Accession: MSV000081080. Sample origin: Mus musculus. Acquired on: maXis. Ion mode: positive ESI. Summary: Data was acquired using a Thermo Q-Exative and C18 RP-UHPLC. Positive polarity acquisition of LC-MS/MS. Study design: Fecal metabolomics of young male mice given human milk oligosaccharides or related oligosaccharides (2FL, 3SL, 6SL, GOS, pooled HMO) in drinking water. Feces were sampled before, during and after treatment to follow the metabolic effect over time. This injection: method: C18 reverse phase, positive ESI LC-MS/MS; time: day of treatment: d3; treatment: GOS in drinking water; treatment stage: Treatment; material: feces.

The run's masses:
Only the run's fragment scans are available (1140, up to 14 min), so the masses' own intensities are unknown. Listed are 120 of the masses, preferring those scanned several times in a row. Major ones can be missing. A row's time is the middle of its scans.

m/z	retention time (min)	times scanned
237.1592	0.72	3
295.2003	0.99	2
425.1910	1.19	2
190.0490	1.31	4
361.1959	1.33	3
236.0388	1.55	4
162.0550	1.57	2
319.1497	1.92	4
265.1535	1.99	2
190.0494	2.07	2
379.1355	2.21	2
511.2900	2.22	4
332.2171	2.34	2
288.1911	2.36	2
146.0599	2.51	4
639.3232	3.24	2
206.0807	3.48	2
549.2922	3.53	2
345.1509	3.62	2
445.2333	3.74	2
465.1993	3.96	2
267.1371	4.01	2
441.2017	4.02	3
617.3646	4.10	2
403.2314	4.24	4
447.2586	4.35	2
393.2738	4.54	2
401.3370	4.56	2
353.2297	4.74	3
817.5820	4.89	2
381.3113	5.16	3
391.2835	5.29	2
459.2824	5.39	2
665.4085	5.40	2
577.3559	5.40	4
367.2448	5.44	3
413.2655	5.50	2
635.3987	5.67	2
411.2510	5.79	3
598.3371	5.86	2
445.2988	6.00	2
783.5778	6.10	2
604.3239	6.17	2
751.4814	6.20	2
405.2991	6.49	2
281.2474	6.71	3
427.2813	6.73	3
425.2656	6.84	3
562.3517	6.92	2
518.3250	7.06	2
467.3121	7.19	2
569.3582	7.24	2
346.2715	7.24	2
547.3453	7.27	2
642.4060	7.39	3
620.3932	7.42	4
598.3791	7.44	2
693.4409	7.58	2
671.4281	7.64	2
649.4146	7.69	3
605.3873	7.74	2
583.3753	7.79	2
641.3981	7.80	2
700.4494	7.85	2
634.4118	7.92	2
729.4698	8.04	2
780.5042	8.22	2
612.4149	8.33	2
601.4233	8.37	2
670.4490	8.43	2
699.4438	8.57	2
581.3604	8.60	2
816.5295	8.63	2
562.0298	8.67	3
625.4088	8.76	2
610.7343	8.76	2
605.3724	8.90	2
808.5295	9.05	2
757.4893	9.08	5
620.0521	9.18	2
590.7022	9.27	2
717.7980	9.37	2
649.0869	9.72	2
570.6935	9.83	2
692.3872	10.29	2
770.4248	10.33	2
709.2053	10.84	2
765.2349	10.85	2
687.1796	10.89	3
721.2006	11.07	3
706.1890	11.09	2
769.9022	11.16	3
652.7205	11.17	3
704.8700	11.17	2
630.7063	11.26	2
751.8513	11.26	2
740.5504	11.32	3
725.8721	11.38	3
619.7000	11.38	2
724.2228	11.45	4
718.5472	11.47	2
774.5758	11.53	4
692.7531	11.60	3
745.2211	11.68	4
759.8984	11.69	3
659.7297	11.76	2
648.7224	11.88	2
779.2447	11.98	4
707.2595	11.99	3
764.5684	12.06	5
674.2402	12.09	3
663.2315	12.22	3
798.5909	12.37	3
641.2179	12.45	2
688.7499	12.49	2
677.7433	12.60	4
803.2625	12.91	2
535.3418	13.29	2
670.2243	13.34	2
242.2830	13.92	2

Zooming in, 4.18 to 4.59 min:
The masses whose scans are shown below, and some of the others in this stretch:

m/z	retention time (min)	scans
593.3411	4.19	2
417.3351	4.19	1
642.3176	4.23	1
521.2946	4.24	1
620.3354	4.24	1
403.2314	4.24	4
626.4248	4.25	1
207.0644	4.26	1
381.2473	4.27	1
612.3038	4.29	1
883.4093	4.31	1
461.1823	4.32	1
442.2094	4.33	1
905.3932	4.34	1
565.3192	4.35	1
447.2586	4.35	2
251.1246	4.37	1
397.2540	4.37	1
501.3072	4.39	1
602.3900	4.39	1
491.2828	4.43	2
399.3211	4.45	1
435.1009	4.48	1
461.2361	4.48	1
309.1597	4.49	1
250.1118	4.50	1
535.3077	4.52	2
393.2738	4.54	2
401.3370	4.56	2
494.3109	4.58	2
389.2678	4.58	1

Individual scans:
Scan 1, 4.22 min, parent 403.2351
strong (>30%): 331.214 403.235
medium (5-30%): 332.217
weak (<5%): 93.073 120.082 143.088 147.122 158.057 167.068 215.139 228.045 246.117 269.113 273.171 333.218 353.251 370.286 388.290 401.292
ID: Ion formula probably C26H31N2O2+. A better scan would help confirm this.

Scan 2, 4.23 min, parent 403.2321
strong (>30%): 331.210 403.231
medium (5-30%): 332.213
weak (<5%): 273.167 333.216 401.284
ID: C18H36NaO8+; most likely C18H36O8 as [M+Na]+. No structure assigned. (p = 0.85)

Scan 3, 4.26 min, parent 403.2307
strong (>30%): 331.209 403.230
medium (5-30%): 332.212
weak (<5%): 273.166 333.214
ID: C18H36NaO8+; most likely C18H36O8 as [M+Na]+. No structure assigned. (p = 0.85)

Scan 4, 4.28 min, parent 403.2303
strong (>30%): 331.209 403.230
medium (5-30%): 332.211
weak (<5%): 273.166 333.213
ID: C18H36NaO8+; most likely C18H36O8 as [M+Na]+. No structure assigned. (p = 0.85)

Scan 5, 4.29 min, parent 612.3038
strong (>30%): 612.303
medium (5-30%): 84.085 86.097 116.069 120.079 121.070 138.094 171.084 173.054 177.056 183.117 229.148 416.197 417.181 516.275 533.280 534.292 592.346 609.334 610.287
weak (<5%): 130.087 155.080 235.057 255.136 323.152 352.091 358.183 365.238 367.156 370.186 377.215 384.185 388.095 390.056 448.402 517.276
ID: C34H43N3NaO6+; most likely C34H43N3O6 as [M+Na]+. No structure assigned. Another ion of the same compound would help confirm this. (p = 0.78).
Assigned peaks: 612.303: precursor | 533.280: C33H38N2NaO3+ | 388.095: C21H14N3O5+ | 365.238: C18H34N2NaO4+ | 358.183: C24H24NO2+ | 235.057: C10H12NaO5+ | 183.117: C14H15+ | 155.080: C5H12N2NaO2+ | 130.087: C6H12NO2+ | 120.079: C6H11NNa+ | 86.097: C5H12N+

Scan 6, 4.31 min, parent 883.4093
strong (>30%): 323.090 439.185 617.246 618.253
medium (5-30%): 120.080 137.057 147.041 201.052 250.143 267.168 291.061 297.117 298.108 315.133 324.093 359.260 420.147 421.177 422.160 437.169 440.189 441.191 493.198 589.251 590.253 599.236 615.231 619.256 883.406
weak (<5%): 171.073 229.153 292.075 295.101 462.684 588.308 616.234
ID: Tentatively Velpatasvir, COCC1CC(c2ncc(-c3ccc4c(c3)COc3cc5c(ccc6nc(C7CCC(C)N7C(=O)C(NC(=O)OC)C(C)C)[nH]c65)cc3-4)[nH]2)N(C(=O)C(NC(=O)OC)c2ccccc2)C1 (C49H54N8O8, [M+H]+). Another ion of the same compound would help confirm this. (p = 0.63).
Assigned peaks: 883.406: precursor | 359.260: C23H35O3+ | 295.101: C7H15N6O7+ | 120.080: C8H10N+

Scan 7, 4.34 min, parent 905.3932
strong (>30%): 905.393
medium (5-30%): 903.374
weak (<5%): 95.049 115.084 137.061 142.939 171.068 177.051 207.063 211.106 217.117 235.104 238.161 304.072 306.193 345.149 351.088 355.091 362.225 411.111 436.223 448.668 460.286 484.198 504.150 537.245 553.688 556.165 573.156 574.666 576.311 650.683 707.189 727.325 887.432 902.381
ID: Appears at about the same time as scan 6, and together they fit one molecule, C49H54N8O8, as [M+H]+ there and [M+Na]+ here. So this ion is probably C49H54N8NaO8+.
Assigned peaks: 905.393: precursor | 707.189: C37H28N6NaO8+ | 95.049: C6H7O+

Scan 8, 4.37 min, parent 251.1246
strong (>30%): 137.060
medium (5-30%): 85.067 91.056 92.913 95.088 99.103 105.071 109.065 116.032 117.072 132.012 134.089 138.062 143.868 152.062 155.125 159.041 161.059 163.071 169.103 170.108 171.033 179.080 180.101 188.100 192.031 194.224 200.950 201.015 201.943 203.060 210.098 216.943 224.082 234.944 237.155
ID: Ion formula probably C12H20NaO4+. A better scan would help confirm this. Much of the strong signal is not assigned to this ion.

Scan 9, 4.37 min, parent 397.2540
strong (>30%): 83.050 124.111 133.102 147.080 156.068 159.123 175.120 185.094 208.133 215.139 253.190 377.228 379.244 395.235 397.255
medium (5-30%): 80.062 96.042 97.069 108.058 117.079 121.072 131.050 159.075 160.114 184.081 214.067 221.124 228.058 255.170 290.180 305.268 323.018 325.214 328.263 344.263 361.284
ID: Mass differences fit H2O to 379.244. By mass alone: 159.123 C6H15N4O+, 133.102 C10H13+.

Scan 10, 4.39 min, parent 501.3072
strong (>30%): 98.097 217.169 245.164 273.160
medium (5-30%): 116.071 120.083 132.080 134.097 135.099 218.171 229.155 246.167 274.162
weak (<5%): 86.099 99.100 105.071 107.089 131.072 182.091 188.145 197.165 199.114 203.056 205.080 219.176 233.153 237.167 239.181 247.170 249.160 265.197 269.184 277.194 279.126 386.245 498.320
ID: By mass alone: 134.097 C9H12N+, 116.071 C5H10NO2+, 98.097 C6H12N+.

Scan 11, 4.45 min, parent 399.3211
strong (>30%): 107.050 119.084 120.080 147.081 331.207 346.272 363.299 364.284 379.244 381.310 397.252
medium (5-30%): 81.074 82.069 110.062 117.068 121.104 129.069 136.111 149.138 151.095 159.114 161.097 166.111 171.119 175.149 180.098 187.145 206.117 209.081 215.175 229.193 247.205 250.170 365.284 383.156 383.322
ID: Mass differences fit H2O to 381.310, H2O + NH3 to 364.284, 2 H2O to 363.299.

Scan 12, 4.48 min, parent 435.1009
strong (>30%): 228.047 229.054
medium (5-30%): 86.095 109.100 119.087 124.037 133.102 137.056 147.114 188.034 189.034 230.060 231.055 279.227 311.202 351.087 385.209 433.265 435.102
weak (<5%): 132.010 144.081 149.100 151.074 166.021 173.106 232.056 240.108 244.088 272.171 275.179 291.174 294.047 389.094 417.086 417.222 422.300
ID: Ion formula probably C23H19N2O5S+.

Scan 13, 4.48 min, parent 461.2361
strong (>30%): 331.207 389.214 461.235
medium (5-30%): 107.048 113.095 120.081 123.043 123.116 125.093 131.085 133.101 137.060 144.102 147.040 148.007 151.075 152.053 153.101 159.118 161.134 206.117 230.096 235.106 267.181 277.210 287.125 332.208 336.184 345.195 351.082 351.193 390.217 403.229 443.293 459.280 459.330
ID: By mass alone: 161.134 C12H17+, 159.118 C12H15+, 133.101 C10H13+, 120.081 C8H10N+.

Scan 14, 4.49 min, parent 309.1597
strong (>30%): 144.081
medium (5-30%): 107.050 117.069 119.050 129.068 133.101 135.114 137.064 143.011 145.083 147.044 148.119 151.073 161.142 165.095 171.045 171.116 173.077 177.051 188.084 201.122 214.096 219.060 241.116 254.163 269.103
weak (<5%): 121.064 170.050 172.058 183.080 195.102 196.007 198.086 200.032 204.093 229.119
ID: C19H21N2O2+; most likely C19H20N2O2 as [M+H]+. No structure assigned. (p = 0.80).
Assigned peaks: 183.080: C13H11O+ | 171.116: C13H15+ | 171.045: C11H7O2+ | 147.044: C9H7O2+ | 144.081: C10H10N+ | 133.101: C10H13+ | 121.064: C8H9O+ | 117.069: C9H9+ | 107.050: C7H7O+

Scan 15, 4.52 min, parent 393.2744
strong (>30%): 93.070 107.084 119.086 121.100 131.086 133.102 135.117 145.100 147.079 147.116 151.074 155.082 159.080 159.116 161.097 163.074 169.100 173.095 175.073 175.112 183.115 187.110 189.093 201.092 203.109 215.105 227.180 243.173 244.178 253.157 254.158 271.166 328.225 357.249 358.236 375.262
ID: Ion formula probably C22H37N2O4+. A better scan would help confirm this. (p = 0.78).
Assigned peaks: 375.262: C22H35N2O3+ | 358.236: C22H32NO3+ | 328.225: C21H30NO2+ | 271.166: C13H23N2O4+ | 243.173: C17H23O+ | 227.180: C17H23+ | 215.105: C14H15O2+ | 201.092: C13H13O2+ | 175.112: C12H15O+ | 173.095: C12H13O+ | 169.100: C13H13+ | 161.097: C11H13O+ | 159.116: C12H15+ | 159.080: C11H11O+ | 155.082: C7H11N2O2+ | 147.116: C11H15+ | 145.100: C11H13+ | 135.117: C10H15+ | 133.102: C10H13+ | 131.086: C10H11+ | 119.086: C9H11+ | 93.070: C7H9+

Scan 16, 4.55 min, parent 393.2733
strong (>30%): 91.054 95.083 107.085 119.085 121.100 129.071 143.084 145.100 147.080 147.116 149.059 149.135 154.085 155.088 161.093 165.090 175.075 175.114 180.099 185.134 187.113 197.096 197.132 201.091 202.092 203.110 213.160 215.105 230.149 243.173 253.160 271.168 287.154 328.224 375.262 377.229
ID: Ion formula probably C22H37N2O4+. A better scan would help confirm this. (p = 0.78).
Assigned peaks: 375.262: C22H35N2O3+ | 243.173: C17H23O+ | 213.160: C11H21N2O2+ | 201.091: C13H13O2+ | 197.132: C15H17+ | 197.096: C14H13O+ | 187.113: C13H15O+ | 175.075: C11H11O2+ | 165.090: C10H13O2+ | 161.093: C6H13N2O3+ | 154.085: C8H12NO2+ | 149.059: C9H9O2+ | 147.116: C11H15+ | 147.080: C10H11O+ | 145.100: C11H13+ | 143.084: C11H11+ | 121.100: C9H13+ | 119.085: C9H11+ | 107.085: C8H11+ | 91.054: C7H7+

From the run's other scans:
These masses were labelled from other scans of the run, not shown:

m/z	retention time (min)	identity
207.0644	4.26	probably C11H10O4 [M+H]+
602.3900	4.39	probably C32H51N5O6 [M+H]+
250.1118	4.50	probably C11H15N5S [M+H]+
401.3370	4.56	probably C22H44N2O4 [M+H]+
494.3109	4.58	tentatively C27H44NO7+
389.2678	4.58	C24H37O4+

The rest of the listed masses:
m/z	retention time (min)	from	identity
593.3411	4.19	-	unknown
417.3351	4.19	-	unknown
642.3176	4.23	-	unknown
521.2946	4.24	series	likely an ethoxylated polymer, in a series with steps of C2H4O
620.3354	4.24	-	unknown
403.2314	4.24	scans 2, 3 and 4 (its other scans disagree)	probably C18H36O8 [M+Na]+
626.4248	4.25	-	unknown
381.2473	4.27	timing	probably [M+H]+ of the molecule that gives 403.2314 (C18H36O8)
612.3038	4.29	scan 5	probably C34H43N3O6 [M+Na]+
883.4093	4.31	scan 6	tentatively Velpatasvir, C49H54N8O8 [M+H]+
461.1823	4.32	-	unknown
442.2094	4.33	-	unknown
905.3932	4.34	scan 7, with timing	probably [M+Na]+ of the molecule that gives 883.4093 (tentatively Velpatasvir)
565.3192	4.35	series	likely an ethoxylated polymer, in a series with steps of C2H4O
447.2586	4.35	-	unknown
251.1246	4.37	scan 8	tentatively C12H20NaO4+ (the spectrum may be mixed)
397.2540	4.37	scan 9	unknown
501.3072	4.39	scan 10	unknown
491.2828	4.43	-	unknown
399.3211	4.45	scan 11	unknown
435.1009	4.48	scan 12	tentatively C23H19N2O5S+
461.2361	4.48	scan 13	unknown
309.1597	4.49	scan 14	probably C19H20N2O2 [M+H]+
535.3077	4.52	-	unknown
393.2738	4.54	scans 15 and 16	tentatively C22H37N2O4+

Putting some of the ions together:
- At 4.24 min, 2 masses probably come from one molecule, C18H36O8: 403.2314 [M+Na]+ and 381.2473 [M+H]+.
- At 4.31 min, 2 masses probably come from one molecule, tentatively Velpatasvir (C49H54N8O8): 883.4093 [M+H]+ and 905.3932 [M+Na]+.